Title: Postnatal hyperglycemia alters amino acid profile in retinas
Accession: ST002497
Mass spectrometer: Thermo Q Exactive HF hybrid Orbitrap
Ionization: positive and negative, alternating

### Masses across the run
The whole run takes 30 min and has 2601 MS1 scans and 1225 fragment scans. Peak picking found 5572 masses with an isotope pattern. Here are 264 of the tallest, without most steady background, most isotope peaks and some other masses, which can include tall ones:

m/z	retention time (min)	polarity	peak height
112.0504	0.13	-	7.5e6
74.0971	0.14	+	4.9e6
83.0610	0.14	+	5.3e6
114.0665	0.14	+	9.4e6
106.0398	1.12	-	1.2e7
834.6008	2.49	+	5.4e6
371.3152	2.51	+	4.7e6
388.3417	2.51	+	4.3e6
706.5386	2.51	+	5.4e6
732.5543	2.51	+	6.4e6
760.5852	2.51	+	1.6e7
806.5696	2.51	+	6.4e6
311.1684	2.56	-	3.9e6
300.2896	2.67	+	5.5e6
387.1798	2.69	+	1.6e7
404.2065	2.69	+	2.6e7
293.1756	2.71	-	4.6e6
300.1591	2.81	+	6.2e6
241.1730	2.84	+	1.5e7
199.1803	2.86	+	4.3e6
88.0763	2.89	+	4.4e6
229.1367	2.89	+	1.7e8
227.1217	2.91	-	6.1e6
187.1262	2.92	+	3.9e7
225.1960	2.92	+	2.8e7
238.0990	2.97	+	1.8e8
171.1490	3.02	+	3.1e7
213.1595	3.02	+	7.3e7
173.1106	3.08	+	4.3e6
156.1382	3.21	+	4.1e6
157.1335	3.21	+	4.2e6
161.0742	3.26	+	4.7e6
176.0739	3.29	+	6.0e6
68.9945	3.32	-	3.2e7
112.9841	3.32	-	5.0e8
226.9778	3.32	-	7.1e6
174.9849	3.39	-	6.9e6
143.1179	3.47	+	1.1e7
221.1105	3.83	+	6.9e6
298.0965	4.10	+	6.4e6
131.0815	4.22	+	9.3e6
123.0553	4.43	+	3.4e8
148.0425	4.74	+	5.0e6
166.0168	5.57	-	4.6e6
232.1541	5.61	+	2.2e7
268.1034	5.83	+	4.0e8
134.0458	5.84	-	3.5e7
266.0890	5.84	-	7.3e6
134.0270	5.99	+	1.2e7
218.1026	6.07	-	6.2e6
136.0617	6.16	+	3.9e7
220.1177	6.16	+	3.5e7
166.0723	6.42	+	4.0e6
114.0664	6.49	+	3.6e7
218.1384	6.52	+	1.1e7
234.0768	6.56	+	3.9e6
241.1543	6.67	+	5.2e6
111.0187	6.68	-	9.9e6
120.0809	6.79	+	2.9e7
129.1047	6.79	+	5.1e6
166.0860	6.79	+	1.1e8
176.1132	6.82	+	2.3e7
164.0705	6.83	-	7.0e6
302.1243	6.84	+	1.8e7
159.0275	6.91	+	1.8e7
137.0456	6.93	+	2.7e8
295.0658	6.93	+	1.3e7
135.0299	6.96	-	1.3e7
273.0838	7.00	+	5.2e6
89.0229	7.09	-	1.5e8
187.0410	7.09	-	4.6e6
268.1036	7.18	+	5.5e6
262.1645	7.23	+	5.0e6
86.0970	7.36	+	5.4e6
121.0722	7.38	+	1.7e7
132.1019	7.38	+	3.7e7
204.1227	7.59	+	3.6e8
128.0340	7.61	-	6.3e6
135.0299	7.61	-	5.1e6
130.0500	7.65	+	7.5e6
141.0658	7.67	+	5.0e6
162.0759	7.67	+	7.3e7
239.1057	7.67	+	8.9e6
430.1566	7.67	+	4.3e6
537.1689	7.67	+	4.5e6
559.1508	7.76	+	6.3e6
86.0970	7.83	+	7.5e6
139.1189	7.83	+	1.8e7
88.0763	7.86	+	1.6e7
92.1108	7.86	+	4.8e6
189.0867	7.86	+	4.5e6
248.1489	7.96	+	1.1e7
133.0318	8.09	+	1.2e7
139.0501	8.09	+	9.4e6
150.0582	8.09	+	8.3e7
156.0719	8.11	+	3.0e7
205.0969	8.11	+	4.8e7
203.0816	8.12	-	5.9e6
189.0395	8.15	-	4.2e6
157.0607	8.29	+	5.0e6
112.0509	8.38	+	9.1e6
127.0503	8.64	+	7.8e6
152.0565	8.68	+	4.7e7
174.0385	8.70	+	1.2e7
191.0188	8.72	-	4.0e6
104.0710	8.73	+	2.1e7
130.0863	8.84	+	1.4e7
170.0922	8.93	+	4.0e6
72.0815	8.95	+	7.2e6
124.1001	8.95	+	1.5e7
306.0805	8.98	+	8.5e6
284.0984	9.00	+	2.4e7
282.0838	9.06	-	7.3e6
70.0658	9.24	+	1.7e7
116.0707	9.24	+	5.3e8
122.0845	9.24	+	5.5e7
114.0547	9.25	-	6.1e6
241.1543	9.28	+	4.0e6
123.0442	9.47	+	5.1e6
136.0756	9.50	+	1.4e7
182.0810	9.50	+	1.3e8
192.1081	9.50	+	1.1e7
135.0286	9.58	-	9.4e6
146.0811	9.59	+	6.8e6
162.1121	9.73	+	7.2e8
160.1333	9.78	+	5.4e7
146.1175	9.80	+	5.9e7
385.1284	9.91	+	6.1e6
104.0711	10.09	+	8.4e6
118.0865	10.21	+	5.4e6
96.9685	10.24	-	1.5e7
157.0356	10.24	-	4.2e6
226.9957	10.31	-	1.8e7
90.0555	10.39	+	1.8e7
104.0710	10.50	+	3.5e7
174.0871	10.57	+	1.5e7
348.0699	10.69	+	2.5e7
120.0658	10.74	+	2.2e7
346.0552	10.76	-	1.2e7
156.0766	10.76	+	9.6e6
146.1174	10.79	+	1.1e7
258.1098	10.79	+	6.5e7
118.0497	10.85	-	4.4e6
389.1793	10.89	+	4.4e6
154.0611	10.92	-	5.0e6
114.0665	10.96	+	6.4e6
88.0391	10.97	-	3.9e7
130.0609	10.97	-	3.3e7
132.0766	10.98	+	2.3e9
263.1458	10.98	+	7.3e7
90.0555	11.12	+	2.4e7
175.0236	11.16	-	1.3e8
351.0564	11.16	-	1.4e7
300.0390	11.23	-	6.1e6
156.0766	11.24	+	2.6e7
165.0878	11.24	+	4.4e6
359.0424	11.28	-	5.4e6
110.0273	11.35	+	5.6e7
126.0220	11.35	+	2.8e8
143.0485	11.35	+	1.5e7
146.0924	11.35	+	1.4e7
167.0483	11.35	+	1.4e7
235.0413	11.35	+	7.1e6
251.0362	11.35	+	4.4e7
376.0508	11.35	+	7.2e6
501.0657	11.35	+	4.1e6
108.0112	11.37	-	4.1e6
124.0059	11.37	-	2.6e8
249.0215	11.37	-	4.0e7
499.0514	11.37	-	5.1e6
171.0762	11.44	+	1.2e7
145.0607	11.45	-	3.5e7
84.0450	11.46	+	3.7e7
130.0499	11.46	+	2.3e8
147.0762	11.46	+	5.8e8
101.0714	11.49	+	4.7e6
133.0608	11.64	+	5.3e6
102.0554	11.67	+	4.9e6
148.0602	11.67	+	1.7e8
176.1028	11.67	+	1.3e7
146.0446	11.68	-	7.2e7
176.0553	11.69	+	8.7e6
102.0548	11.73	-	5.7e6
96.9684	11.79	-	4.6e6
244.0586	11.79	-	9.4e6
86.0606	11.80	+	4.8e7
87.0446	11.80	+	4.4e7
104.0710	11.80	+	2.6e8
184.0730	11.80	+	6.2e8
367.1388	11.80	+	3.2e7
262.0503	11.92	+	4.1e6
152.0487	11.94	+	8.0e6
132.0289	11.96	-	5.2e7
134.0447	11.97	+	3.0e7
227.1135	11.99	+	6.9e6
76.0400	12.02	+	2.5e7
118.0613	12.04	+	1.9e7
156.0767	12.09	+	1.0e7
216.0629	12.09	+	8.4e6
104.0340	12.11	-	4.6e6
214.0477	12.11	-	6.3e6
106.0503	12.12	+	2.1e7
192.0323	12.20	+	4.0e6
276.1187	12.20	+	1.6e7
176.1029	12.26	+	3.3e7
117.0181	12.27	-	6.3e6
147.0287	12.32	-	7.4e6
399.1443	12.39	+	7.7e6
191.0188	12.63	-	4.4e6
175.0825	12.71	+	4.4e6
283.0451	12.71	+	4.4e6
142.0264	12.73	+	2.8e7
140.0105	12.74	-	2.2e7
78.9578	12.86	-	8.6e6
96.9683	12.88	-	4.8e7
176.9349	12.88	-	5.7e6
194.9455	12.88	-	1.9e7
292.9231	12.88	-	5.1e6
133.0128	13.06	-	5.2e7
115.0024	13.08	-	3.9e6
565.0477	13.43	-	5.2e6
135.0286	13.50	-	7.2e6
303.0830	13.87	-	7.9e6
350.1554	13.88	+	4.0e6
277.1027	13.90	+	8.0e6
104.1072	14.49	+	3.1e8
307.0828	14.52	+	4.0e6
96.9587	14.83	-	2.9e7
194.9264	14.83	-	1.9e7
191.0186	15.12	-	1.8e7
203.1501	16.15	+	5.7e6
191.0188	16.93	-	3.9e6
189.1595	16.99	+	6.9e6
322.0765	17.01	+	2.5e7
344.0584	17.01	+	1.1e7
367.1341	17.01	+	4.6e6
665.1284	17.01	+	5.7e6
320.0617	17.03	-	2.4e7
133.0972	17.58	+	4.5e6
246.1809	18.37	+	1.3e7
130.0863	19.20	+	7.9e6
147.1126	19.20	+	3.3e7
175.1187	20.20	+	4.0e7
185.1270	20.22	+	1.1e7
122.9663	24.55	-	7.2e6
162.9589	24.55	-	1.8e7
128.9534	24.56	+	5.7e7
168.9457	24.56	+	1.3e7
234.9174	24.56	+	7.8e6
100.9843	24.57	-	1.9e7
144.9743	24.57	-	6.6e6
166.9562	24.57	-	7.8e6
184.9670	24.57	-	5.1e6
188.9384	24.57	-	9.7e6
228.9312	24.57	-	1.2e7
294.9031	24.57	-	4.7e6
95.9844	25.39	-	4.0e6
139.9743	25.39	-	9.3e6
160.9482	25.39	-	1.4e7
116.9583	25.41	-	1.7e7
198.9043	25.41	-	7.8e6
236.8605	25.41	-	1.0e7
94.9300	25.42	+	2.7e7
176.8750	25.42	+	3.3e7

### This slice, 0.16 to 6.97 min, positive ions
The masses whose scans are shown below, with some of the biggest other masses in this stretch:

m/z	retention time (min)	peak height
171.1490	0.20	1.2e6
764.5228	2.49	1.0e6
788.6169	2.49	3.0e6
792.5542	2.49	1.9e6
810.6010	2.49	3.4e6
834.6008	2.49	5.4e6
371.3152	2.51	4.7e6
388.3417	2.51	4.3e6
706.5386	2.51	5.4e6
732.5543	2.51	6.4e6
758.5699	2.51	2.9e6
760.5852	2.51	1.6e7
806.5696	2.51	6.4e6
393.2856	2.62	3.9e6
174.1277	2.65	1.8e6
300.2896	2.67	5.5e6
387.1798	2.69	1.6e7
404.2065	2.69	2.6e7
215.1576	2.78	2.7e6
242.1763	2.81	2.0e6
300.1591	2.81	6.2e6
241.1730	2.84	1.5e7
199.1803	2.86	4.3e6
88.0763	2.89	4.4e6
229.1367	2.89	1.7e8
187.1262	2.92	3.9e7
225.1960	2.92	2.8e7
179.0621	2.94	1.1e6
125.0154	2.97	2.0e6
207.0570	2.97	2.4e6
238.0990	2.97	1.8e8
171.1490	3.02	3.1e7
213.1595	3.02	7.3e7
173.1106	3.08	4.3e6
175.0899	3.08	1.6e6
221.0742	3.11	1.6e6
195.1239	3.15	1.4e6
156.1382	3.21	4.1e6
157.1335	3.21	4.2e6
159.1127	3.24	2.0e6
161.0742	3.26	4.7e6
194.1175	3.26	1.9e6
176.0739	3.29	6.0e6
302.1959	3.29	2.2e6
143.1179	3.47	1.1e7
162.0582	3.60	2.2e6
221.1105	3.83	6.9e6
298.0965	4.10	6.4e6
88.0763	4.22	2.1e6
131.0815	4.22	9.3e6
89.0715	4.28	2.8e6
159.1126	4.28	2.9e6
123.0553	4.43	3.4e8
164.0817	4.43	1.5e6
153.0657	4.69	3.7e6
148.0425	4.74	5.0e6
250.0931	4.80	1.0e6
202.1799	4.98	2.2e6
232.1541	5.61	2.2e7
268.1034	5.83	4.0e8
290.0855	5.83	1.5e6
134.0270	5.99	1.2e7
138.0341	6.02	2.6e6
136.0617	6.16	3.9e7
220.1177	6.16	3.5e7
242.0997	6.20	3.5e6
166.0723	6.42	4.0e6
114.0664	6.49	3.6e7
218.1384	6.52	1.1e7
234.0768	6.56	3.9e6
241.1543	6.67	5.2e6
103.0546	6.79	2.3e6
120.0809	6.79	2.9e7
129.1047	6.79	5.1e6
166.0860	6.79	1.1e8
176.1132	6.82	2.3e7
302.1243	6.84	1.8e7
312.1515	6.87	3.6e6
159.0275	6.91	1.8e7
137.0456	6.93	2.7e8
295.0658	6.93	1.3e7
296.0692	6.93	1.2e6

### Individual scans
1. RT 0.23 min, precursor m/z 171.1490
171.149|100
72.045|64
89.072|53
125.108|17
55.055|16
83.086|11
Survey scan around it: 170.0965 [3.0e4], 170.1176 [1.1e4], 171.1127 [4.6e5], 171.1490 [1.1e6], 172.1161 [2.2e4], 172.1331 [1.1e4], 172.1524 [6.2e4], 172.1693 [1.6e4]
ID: Ion C9H19N2O+, likely [M+H]+ of C9H18N2O; structure open.
Fragment ions:
- 55.055 C4H7+
- 72.045 C3H6NO+
- 83.086 C6H11+
- 89.072 C3H9N2O+
- 125.108 C7H13N2+
- 171.149 C9H19N2O+ precursor
Ranked candidates for C9H18N2O [M+H]+:
- 3-Cyclohexyl-1,1-dimethylurea, CN(C)C(=O)NC1CCCCC1, p=35%
- none of these, p=65%

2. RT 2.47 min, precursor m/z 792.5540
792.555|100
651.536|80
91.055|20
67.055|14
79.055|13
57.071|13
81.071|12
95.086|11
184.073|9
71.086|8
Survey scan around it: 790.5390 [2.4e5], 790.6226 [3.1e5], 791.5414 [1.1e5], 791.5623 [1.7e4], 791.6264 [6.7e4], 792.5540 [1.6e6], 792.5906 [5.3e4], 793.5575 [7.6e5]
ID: The ion is C45H79NO8P+. Class: Glycerophospholipids.
Fragment ions:
- 57.071 C4H9+
- 67.055 C5H7+
- 71.086 C5H11+
- 79.055 C6H7+
- 81.071 C6H9+
- 91.055 C7H7+
- 95.086 C7H11+
- 184.073 C5H15NO4P+
- 651.536 C43H71O4+
- 792.555 C45H79NO8P+ precursor

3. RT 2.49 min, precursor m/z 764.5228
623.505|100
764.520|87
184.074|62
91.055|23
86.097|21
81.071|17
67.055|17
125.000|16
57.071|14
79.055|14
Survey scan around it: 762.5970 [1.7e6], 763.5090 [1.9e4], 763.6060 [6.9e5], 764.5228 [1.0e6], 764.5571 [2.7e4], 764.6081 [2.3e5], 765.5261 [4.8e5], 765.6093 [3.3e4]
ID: The ion is C43H75NO8P+. Class: Glycerophospholipids.
Fragment ions:
- 57.071 C4H9+
- 67.055 C5H7+
- 79.055 C6H7+
- 81.071 C6H9+
- 86.097 C5H12N+
- 91.055 C7H7+
- 125.000 C2H6O4P+
- 184.074 C5H15NO4P+
- 623.505 C41H67O4+
- 764.520 C43H75NO8P+ precursor

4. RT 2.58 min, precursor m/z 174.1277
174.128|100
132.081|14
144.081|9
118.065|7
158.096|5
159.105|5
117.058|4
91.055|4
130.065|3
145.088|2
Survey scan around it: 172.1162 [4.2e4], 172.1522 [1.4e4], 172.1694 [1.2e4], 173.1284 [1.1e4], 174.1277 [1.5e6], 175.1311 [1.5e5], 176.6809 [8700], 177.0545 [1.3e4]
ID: [M+H]+ of C12H15N, probably 2,2,4-Trimethyl-1,2-dihydroquinoline, CC1=CC(C)(C)Nc2ccccc21. Class: Quinolines and derivatives.
Fragment ions:
- 91.055 C7H7+
- 117.058 C8H7N+•
- 118.065 C8H8N+
- 130.065 C9H8N+
- 132.081 C9H10N+
- 144.081 C10H10N+
- 145.088 C10H11N+•
- 158.096 C11H12N+
- 159.105 C11H13N+•
- 174.128 C12H16N+ precursor
Ranked candidates for C12H15N [M+H]+:
- 2,2,4-Trimethyl-1,2-dihydroquinoline, CC1=CC(C)(C)Nc2ccccc21, p=86%
- none of these, p=14%

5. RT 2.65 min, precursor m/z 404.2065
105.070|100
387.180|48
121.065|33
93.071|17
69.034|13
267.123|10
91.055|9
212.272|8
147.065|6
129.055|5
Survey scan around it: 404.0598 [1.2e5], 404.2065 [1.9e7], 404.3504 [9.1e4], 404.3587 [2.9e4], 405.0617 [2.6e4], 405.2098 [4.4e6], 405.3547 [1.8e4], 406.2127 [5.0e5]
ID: Ion C22H30NO6+, likely [M+NH4]+ of C22H26O6; structure open.
Fragment ions:
- 69.034 C4H5O+
- 91.055 C7H7+
- 93.071 C7H9+
- 105.070 C8H9+
- 121.065 C8H9O+
- 129.055 C6H9O3+
- 147.065 C6H11O4+
- 267.123 C14H19O5+
- 387.180 C22H27O6+
Ranked candidates for C22H26O6 [M+NH4]+:
- Cc1ccc(C2OC3COC(c4ccc(C)cc4)OC3C(C(O)CO)O2)cc1, p=47%
- Cc1cccc(C2OC3COC(c4cccc(C)c4)OC3C(C(O)CO)O2)c1, p=6%
- Cc1ccccc1C1OC2COC(c3ccccc3C)OC2C(C(O)CO)O1, p=5%
- Cc1ccc(C2OCC(C3OC(c4ccc(C)cc4)OC3C(O)CO)O2)cc1, p=4%
- none of these, p=38%

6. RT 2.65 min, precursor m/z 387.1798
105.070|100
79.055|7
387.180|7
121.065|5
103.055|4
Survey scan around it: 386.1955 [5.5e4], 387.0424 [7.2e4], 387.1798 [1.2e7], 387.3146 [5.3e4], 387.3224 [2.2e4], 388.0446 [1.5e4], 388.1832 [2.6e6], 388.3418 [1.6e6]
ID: Appears at about the same time as scan 5, and together they fit one molecule, C22H26O6, as [M+NH4]+ there and [M+H]+ here. So this ion is probably C22H27O6+.
Fragment ions:
- 79.055 C6H7+
- 103.055 C8H7+
- 105.070 C8H9+
- 121.065 C8H9O+
- 387.180 C22H27O6+ precursor

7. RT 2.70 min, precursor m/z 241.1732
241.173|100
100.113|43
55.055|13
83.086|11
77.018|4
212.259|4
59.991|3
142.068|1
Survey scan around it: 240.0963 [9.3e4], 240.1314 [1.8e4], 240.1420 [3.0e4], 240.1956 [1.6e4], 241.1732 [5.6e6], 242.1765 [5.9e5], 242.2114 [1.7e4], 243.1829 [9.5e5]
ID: Best structure, with high confidence: N,N'-Dicyclohexylthiourea, S=C(NC1CCCCC1)NC1CCCCC1 (C13H24N2S, [M+H]+). Class: Thioureas.
Fragment ions:
- 55.055 C4H7+
- 59.991 CH2NS+
- 83.086 C6H11+ (*C1CCCCC1)
- 100.113 C6H14N+ (*NC1CCCCC1)
- 241.173 C13H25N2S+ precursor
Ranked candidates for C13H24N2S [M+H]+:
- N,N'-Dicyclohexylthiourea, S=C(NC1CCCCC1)NC1CCCCC1, p=92%
- none of these, p=8%

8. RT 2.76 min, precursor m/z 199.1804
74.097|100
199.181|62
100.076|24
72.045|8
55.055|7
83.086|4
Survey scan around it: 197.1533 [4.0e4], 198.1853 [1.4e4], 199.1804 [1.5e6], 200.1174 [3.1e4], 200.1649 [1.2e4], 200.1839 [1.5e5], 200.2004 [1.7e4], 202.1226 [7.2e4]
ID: Ion C11H23N2O+, likely [M+H]+ of C11H22N2O; structure open. Class: Organic carbonic acids and derivatives.
Fragment ions:
- 55.055 C4H7+
- 72.045 C3H6NO+
- 74.097 C4H12N+
- 100.076 C5H10NO+
- 199.181 C11H23N2O+ precursor
Ranked candidates for C11H22N2O [M+H]+:
- 3-cyclohexyl-1,1-diethylurea, CCN(CC)C(=O)NC1CCCCC1, p=20%
- none of these, p=80%

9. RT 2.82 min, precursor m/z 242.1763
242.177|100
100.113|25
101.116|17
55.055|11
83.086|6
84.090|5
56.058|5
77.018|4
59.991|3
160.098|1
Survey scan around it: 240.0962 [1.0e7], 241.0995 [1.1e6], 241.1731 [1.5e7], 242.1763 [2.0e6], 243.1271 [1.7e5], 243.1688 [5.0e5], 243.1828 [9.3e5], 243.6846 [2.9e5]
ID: Ion C13H25N2S+, likely [M+H]+ of C13H24N2S; structure open. What was isolated is the M+1 isotope of that ion.

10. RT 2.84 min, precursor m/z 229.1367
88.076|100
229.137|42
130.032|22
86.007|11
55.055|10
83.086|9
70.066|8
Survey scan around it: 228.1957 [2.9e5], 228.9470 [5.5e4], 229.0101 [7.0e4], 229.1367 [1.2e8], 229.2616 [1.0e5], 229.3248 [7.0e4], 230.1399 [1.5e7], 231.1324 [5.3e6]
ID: The ion is C11H21N2OS+. Class: Oxazinanes.
Fragment ions:
- 55.055 C4H7+
- 70.066 C4H8N+
- 83.086 C6H11+
- 86.007 C3H4NS+
- 88.076 C4H10NO+
- 130.032 C5H8NOS+
- 229.137 C11H21N2OS+ precursor

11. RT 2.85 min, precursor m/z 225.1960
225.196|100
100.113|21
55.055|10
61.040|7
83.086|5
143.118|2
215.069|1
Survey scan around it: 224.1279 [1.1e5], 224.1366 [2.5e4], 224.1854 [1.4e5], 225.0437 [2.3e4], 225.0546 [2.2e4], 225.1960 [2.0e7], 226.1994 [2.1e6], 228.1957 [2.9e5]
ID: C13H24N2O, seen as [M+H]+. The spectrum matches Dicyclohexylurea, C(=O)(NC1CCCCC1)NC1CCCCC1 (MSI level 2). Belongs to Organic carbonic acids and derivatives.
Fragment ions:
- 55.055 C4H7+
- 83.086 C6H11+ (*C1CCCCC1)
- 100.113 C6H14N+ (*NC1CCCCC1)
- 143.118 C7H15N2O+ (*NC(=O)NC1CCCCC1)
- 225.196 C13H25N2O+ precursor

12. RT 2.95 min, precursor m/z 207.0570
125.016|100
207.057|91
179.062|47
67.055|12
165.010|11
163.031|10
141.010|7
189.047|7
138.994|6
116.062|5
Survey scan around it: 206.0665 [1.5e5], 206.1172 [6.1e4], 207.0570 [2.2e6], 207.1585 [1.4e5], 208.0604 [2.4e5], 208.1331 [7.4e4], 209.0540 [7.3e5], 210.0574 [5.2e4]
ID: The ion is C12H12ClO+.
Fragment ions:
- 67.055 C5H7+
- 125.016 C7H6Cl+
- 138.994 C7H4ClO+
- 141.010 C7H6ClO+
- 163.031 C10H8Cl+
- 165.010 C9H6ClO+
- 179.062 C11H12Cl+
- 189.047 C12H10Cl+
- 207.057 C12H12ClO+ precursor

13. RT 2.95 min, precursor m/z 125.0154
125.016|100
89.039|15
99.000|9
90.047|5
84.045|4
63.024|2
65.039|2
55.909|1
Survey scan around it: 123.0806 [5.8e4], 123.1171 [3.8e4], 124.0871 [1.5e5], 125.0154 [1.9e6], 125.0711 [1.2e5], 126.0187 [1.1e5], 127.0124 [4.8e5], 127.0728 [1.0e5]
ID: Elutes with scan 12, which has this ion among its fragments, so it may be a piece broken off in the ion source. Going by this scan only: The ion is C7H6Cl+.
Fragment ions:
- 63.024 C5H3+
- 65.039 C5H5+
- 89.039 C7H5+
- 90.047 C7H6+•
- 99.000 C5H4Cl+
- 125.016 C7H6Cl+ precursor

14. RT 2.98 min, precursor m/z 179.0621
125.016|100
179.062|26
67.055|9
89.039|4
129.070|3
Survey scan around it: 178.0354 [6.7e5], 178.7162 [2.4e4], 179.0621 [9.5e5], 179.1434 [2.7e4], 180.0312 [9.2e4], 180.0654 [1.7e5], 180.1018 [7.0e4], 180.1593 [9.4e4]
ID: Elutes with scan 12, which has this ion among its fragments, so it may be a piece formed before the scan. Going by this scan only: The ion is C11H12Cl+. Class: Benzene and substituted derivatives.
Fragment ions:
- 67.055 C5H7+
- 125.016 C7H6Cl+
- 179.062 C11H12Cl+ precursor

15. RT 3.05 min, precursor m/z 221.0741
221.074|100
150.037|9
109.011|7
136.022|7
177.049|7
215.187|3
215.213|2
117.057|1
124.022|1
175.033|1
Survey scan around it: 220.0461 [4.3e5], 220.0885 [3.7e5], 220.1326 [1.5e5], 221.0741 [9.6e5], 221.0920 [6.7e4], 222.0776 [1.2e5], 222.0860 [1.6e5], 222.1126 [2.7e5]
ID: Tentative: 2-(4-Morpholinyl)benzothiazole (C11H12N2OS, [M+H]+), c1ccc2sc(N3CCOCC3)nc2c1, or a close isomer. Class: Organoheterocyclic compounds > Benzothiazoles.
Fragment ions:
- 109.011 C6H5S+
- 117.057 C8H7N+•
- 124.022 C6H6NS+
- 136.022 C7H6NS+
- 150.037 C8H8NS+
- 175.033 C9H7N2S+
- 177.049 C9H9N2S+
- 221.074 C11H13N2OS+ precursor

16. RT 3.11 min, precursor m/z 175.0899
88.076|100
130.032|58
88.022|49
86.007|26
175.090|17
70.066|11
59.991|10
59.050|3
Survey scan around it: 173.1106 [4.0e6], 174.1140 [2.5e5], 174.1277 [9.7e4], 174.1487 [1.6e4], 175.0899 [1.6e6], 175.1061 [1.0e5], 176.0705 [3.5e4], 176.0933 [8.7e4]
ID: Ion C7H15N2OS+, likely [M+H]+ of C7H14N2OS; structure open. Class: Oxazinanes.
Fragment ions:
- 59.991 CH2NS+
- 70.066 C4H8N+
- 86.007 C3H4NS+
- 88.022 C3H6NS+
- 88.076 C4H10NO+
- 130.032 C5H8NOS+
- 175.090 C7H15N2OS+ precursor
Ranked candidates for C7H14N2OS [M+H]+:
- N-ethylmorpholine-4-carbothioamide, CCNC(=S)N1CCOCC1, p=45%
- N,N-dimethylmorpholine-4-carbothioamide, CN(C)C(=S)N1CCOCC1, p=16%
- none of these, p=39%

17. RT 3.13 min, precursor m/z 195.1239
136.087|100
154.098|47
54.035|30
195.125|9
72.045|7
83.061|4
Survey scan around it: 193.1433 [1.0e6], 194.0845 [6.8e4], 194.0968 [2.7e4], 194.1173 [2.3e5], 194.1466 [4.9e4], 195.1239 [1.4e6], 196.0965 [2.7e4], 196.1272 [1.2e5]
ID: The ion is C9H15N4O+.
Fragment ions:
- 54.035 C3H4N+
- 72.045 C3H6NO+
- 136.087 C7H10N3+
- 154.098 C7H12N3O+
- 195.125 C9H15N4O+ precursor

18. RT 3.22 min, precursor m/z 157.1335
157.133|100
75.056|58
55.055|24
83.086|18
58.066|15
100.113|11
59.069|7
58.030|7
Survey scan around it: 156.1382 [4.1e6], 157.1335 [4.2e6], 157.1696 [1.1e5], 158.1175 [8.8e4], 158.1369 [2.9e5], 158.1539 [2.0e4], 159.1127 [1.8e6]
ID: Ion C8H17N2O+, likely [M+H]+ of C8H16N2O; structure open.
Fragment ions:
- 55.055 C4H7+
- 58.030 C2H4NO+
- 58.066 C3H8N+
- 75.056 C2H7N2O+
- 83.086 C6H11+
- 100.113 C6H14N+
- 157.133 C8H17N2O+ precursor
Ranked candidates for C8H16N2O [M+H]+:
- 1-cyclohexyl-3-methylurea, CNC(=O)NC1CCCCC1, p=36%
- none of these, p=64%

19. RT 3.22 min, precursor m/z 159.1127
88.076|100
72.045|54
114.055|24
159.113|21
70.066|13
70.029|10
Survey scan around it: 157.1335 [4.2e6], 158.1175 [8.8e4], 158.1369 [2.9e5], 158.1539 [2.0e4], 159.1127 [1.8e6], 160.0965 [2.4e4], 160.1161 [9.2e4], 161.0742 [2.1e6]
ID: Ion C7H15N2O2+, likely [M+H]+ of C7H14N2O2; structure open.
Fragment ions:
- 70.029 C3H4NO+
- 70.066 C4H8N+
- 72.045 C3H6NO+
- 88.076 C4H10NO+
- 114.055 C5H8NO2+
- 159.113 C7H15N2O2+ precursor
Ranked candidates for C7H14N2O2 [M+H]+:
- N-ethylmorpholine-4-carboxamide, CCNC(=O)N1CCOCC1, p=35%
- none of these, p=65%

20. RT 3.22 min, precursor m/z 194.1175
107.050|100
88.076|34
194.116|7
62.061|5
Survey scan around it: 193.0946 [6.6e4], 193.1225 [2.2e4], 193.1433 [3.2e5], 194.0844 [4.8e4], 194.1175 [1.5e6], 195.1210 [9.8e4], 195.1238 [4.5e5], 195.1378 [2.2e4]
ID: Ion C11H16NO2+, likely [M+H]+ of C11H15NO2; structure open.
Fragment ions:
- 62.061 C2H8NO+
- 88.076 C4H10NO+
- 107.050 C7H7O+
- 194.116 C11H16NO2+ precursor
Ranked candidates for C11H15NO2 [M+H]+:
- 2-(morpholin-4-ylmethyl)phenol, Oc1ccccc1CN1CCOCC1, p=14%
- none of these, p=86%

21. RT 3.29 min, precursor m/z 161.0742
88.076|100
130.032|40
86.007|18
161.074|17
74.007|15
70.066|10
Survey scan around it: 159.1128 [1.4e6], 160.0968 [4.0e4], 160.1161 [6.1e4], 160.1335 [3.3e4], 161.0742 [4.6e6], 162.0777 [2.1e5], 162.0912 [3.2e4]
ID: The ion is C6H13N2OS+. Class: Oxazinanes.
Fragment ions:
- 70.066 C4H8N+
- 74.007 C2H4NS+
- 86.007 C3H4NS+
- 88.076 C4H10NO+
- 130.032 C5H8NOS+
- 161.074 C6H13N2OS+ precursor

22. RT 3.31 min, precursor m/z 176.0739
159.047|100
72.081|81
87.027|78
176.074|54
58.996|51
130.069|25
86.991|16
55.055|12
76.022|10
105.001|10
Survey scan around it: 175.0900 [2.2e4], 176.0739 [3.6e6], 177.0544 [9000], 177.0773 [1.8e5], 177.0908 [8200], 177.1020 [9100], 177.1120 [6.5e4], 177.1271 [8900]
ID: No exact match. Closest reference: S-allyl-L-cysteine, C=CCSCC(N)C(=O)O ([M+H]+ 162.0583), shifted by +14.0157 (+CH2). So [M+H]+ of C7H13NO2S. The formula is firmer than the structure.
Fragment ions:
- 55.055 C4H7+
- 58.996 C2H3S+
- 86.991 C3H3OS+
- 87.027 C4H7S+
- 130.069 C6H12NS+
- 159.047 C7H11O2S+
- 176.074 C7H14NO2S+ precursor

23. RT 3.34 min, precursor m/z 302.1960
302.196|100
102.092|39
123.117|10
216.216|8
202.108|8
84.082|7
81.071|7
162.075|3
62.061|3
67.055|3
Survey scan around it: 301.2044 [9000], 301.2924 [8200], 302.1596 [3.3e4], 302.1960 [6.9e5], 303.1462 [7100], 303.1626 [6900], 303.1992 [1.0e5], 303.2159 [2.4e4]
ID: Ion C15H28NO5+, likely [M+H]+ of C15H27NO5; structure open.
Fragment ions:
- 62.061 C2H8NO+
- 67.055 C5H7+
- 81.071 C6H9+
- 84.082 C5H10N+
- 102.092 C5H12NO+
- 123.117 C9H15+
- 162.075 C6H12NO4+
- 202.108 C9H16NO4+
- 302.196 C15H28NO5+ precursor

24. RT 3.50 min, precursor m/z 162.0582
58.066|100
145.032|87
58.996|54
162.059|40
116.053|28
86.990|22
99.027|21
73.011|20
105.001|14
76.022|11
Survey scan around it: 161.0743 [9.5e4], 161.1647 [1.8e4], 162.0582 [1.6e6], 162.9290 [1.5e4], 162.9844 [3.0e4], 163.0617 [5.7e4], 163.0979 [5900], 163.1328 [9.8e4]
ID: Ion C6H12NO2S+, likely [M+H]+ of C6H11NO2S; structure open. Class: Carboxylic acids and derivatives.
Fragment ions:
- 58.066 C3H8N+
- 58.996 C2H3S+
- 73.011 C3H5S+
- 76.022 C2H6NS+
- 86.990 C3H3OS+
- 99.027 C5H7S+
- 105.001 C3H5O2S+
- 116.053 C5H10NS+
- 145.032 C6H9O2S+
- 162.059 C6H12NO2S+ precursor
Ranked candidates for C6H11NO2S [M+H]+:
- CC1(C)NC(C(=O)O)CS1, p=36%
- 2-ethyl-1,3-thiazolidine-4-carboxylic acid, CCC1NC(C(=O)O)CS1, p=16%
- none of these, p=48%

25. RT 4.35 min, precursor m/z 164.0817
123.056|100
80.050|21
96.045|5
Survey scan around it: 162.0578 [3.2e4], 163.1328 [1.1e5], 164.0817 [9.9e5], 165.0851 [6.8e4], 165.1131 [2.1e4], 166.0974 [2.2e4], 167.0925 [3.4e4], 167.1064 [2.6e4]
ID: The ion is C8H10N3O+. Class: Pyridines and derivatives.
Fragment ions:
- 80.050 C5H6N+
- 96.045 C5H6NO+
- 123.056 C6H7N2O+

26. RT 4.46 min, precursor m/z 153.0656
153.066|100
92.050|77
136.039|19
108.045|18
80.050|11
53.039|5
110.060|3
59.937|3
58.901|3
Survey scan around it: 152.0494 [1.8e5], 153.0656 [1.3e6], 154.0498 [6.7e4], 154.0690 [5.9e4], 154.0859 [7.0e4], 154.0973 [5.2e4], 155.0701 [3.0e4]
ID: Level 3: C7H8N2O2 | [M+H]+ | c1cn(C)cc(C(=N)O)c1=O or isomer. Belongs to Organoheterocyclic compounds / Pyridines and derivatives.
Fragment ions:
- 53.039 C4H5+
- 80.050 C5H6N+
- 92.050 C6H6N+
- 108.045 C6H6NO+
- 136.039 C7H6NO2+
- 153.066 C7H9N2O2+ precursor

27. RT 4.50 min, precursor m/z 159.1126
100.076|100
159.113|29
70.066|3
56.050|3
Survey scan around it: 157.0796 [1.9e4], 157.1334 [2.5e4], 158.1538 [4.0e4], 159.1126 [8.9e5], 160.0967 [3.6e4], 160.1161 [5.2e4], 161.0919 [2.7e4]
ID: Ion C7H15N2O2+, likely [M+H]+ of C7H14N2O2; structure open.
Fragment ions:
- 100.076 C5H10NO+
- 159.113 C7H15N2O2+ precursor
Ranked candidates for C7H14N2O2 [M+H]+:
- 3-morpholin-4-ylpropanamide, NC(=O)CCN1CCOCC1, p=18%
- N-methyl-2-morpholin-4-ylacetamide, CNC(=O)CN1CCOCC1, p=9%
- none of these, p=73%

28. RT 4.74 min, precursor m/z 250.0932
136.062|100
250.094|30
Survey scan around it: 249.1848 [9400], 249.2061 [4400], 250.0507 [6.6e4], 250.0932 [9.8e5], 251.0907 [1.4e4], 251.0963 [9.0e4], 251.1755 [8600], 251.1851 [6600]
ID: Ion C10H12N5O3+, likely [M+H]+ of C10H11N5O3; structure open.
Fragment ions:
- 136.062 C5H6N5+
- 250.094 C10H12N5O3+ precursor
Ranked candidates for C10H11N5O3 [M+H]+:
- Nc1ncnc2c1ncn2C1OC(CO)C=C1O, p=10%
- Nc1ncnc2c1ncn2C1C=C(O)C(CO)O1 (in silico), p=6%
- Nc1ncnc2c1ncn2C1OC(CO)C2OC21, p=3%
- none of these, p=81%

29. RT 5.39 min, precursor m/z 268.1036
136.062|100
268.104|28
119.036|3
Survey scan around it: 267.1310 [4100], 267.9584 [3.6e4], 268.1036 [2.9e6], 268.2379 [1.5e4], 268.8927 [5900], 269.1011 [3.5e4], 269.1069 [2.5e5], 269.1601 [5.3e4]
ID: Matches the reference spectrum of Adenosine. Formula C10H13N5O4, ion [M+H]+, structure Nc1ncnc2c1ncn2C1OC(CO)C(O)C1O. (Purine nucleosides).
Fragment ions:
- 119.036 C5H3N4+
- 136.062 C5H6N5+ protonated adenine
- 268.104 C10H14N5O4+ precursor

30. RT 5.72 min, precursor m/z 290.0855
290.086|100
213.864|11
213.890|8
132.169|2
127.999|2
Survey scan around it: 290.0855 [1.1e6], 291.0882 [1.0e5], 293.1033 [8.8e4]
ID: This mass peaks at the same time as that of scan 29, and together they fit one molecule, C10H13N5O4, as [M+H]+ there and [M+Na]+ here. So this ion is probably C10H13N5NaO4+.

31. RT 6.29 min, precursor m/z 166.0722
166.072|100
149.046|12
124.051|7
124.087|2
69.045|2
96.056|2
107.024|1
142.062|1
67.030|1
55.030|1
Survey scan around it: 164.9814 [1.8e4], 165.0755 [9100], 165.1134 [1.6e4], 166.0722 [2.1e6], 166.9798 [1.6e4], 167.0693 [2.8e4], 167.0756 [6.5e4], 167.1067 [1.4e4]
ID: [M+H]+, C6H7N5O, Cn1cnc2[nH]c(=N)nc(O)c21, 7-MeG [level 2]. (Organoheterocyclic compounds > Imidazopyrimidines).
Fragment ions:
- 55.030 C2H3N2+
- 67.030 C3H3N2+
- 69.045 C3H5N2+
- 96.056 C4H6N3+
- 107.024 C5H3N2O+
- 124.051 C5H6N3O+
- 149.046 C6H5N4O+
- 166.072 C6H8N5O+ precursor

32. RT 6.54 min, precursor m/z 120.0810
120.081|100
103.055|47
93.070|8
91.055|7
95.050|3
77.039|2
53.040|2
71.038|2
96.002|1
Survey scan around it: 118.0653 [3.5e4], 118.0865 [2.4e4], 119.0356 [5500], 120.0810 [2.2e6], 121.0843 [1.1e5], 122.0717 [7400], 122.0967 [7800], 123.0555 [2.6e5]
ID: The ion is C8H10N+.
Fragment ions:
- 53.040 C4H5+
- 77.039 C6H5+
- 91.055 C7H7+
- 93.070 C7H9+
- 103.055 C8H7+
- 120.081 C8H10N+ precursor

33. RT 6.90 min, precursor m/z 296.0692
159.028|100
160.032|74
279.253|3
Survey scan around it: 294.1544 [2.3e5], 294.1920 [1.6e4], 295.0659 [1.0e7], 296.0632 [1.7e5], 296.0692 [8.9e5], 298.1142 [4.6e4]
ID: Ion formula probably C12H14N3O4S+.
Fragment ions:
- 159.028 C4H5N3O4+•
Ranked candidates for C12H13N3O4S [M+H]+:
- Acetyl-sulfamethoxazole, CC(=O)Nc1ccc(S(=O)(=O)Nc2cc(C)on2)cc1, p=27%
- none of these, p=73%

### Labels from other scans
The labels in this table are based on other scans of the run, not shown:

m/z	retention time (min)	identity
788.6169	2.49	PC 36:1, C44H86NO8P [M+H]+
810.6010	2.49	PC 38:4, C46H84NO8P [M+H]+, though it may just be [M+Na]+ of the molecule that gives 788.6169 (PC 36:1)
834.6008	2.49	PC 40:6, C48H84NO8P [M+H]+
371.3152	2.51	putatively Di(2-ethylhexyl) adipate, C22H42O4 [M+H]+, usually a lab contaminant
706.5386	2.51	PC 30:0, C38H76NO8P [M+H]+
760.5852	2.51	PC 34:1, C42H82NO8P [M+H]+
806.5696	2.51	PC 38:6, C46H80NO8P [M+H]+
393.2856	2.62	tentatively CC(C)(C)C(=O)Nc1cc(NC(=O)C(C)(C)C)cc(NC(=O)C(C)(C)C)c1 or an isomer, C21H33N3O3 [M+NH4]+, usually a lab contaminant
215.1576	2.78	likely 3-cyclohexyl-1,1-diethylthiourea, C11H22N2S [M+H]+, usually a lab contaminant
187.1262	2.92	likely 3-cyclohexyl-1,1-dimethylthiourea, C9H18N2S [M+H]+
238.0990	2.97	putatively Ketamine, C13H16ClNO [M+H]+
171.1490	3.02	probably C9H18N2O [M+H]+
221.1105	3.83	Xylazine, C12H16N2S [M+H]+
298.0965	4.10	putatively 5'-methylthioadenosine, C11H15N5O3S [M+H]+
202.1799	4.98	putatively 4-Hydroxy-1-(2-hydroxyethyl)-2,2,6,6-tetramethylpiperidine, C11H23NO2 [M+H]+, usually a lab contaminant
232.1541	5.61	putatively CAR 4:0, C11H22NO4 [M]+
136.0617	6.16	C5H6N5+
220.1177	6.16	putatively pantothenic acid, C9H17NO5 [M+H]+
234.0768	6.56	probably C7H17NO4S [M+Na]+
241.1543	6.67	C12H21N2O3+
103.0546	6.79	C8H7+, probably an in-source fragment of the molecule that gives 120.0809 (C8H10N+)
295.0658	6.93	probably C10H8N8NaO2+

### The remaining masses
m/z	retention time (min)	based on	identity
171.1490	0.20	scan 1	probably C9H18N2O [M+H]+
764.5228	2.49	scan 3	C43H75NO8P+
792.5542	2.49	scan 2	C45H79NO8P+
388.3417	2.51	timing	probably [M+NH4]+ of the molecule that gives 371.3152 (putatively Di(2-ethylhexyl) adipate), usually a lab contaminant
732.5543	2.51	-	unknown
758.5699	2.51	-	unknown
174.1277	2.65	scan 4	likely 2,2,4-Trimethyl-1,2-dihydroquinoline, C12H15N [M+H]+, usually a lab contaminant
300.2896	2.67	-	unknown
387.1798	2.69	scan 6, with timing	probably [M+H]+ of the molecule that gives 404.2065 (C22H26O6)
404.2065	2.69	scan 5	probably C22H26O6 [M+NH4]+
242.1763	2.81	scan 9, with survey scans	probably an isotope peak of 241.1730
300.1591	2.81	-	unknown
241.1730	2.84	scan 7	N,N'-Dicyclohexylthiourea, C13H24N2S [M+H]+, usually a lab contaminant
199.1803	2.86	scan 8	probably C11H22N2O [M+H]+
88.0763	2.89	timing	probably an in-source fragment of the molecule that gives 229.1367 (C11H21N2OS+)
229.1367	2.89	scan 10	C11H21N2OS+
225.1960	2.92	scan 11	putatively Dicyclohexylurea, C13H24N2O [M+H]+, usually a lab contaminant
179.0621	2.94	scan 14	C11H12Cl+
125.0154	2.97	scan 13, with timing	C7H6Cl+, probably an in-source fragment of the molecule that gives 179.0621 (C11H12Cl+)
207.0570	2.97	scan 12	C12H12ClO+
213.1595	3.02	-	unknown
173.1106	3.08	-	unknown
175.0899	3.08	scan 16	probably C7H14N2OS [M+H]+
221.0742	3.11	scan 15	tentatively 2-(4-Morpholinyl)benzothiazole or an isomer, C11H12N2OS [M+H]+, usually a lab contaminant
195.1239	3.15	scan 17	C9H15N4O+
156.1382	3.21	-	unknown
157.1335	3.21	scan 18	probably C8H16N2O [M+H]+
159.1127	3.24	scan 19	probably C7H14N2O2 [M+H]+
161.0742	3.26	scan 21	C6H13N2OS+
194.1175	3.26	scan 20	probably C11H15NO2 [M+H]+
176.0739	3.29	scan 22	probably C7H13NO2S [M+H]+
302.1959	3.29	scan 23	probably C15H27NO5 [M+H]+
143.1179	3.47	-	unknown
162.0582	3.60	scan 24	probably C6H11NO2S [M+H]+
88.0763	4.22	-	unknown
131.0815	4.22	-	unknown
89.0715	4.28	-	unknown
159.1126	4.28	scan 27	probably C7H14N2O2 [M+H]+
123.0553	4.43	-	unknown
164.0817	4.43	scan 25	C8H10N3O+
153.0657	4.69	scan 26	tentatively Cn1ccc(=O)c(C(=N)O)c1 or an isomer, C7H8N2O2 [M+H]+
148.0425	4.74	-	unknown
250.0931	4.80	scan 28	probably C10H11N5O3 [M+H]+
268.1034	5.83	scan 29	putatively Adenosine, C10H13N5O4 [M+H]+
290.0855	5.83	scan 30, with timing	probably [M+Na]+ of the molecule that gives 268.1034 (putatively Adenosine)
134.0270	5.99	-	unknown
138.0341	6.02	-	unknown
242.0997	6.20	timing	probably [M+Na]+ of the molecule that gives 220.1177 (putatively pantothenic acid)
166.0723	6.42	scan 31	putatively 7-MeG, C6H7N5O [M+H]+
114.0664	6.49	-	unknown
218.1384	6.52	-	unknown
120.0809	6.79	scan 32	C8H10N+
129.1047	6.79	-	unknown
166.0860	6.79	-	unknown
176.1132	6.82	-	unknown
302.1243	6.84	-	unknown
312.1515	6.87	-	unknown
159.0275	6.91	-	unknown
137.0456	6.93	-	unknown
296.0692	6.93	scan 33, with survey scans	probably an isotope peak of 295.0658, and not the ion that its scan alone suggests

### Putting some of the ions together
- At 2.51 min, 2 masses probably come from one molecule, putatively Di(2-ethylhexyl) adipate (C22H42O4), usually a lab contaminant: 371.3152 [M+H]+ and 388.3417 [M+NH4]+.
- At 2.69 min, 2 masses probably come from one molecule, C22H26O6: 404.2065 [M+NH4]+ and 387.1798 [M+H]+.
- At 5.83 min, 2 masses probably come from one molecule, putatively Adenosine (C10H13N5O4): 268.1034 [M+H]+ and 290.0855 [M+Na]+.
- At 6.16 min, 2 masses probably come from one molecule, putatively pantothenic acid (C9H17NO5): 220.1177 [M+H]+ and 242.0997 [M+Na]+.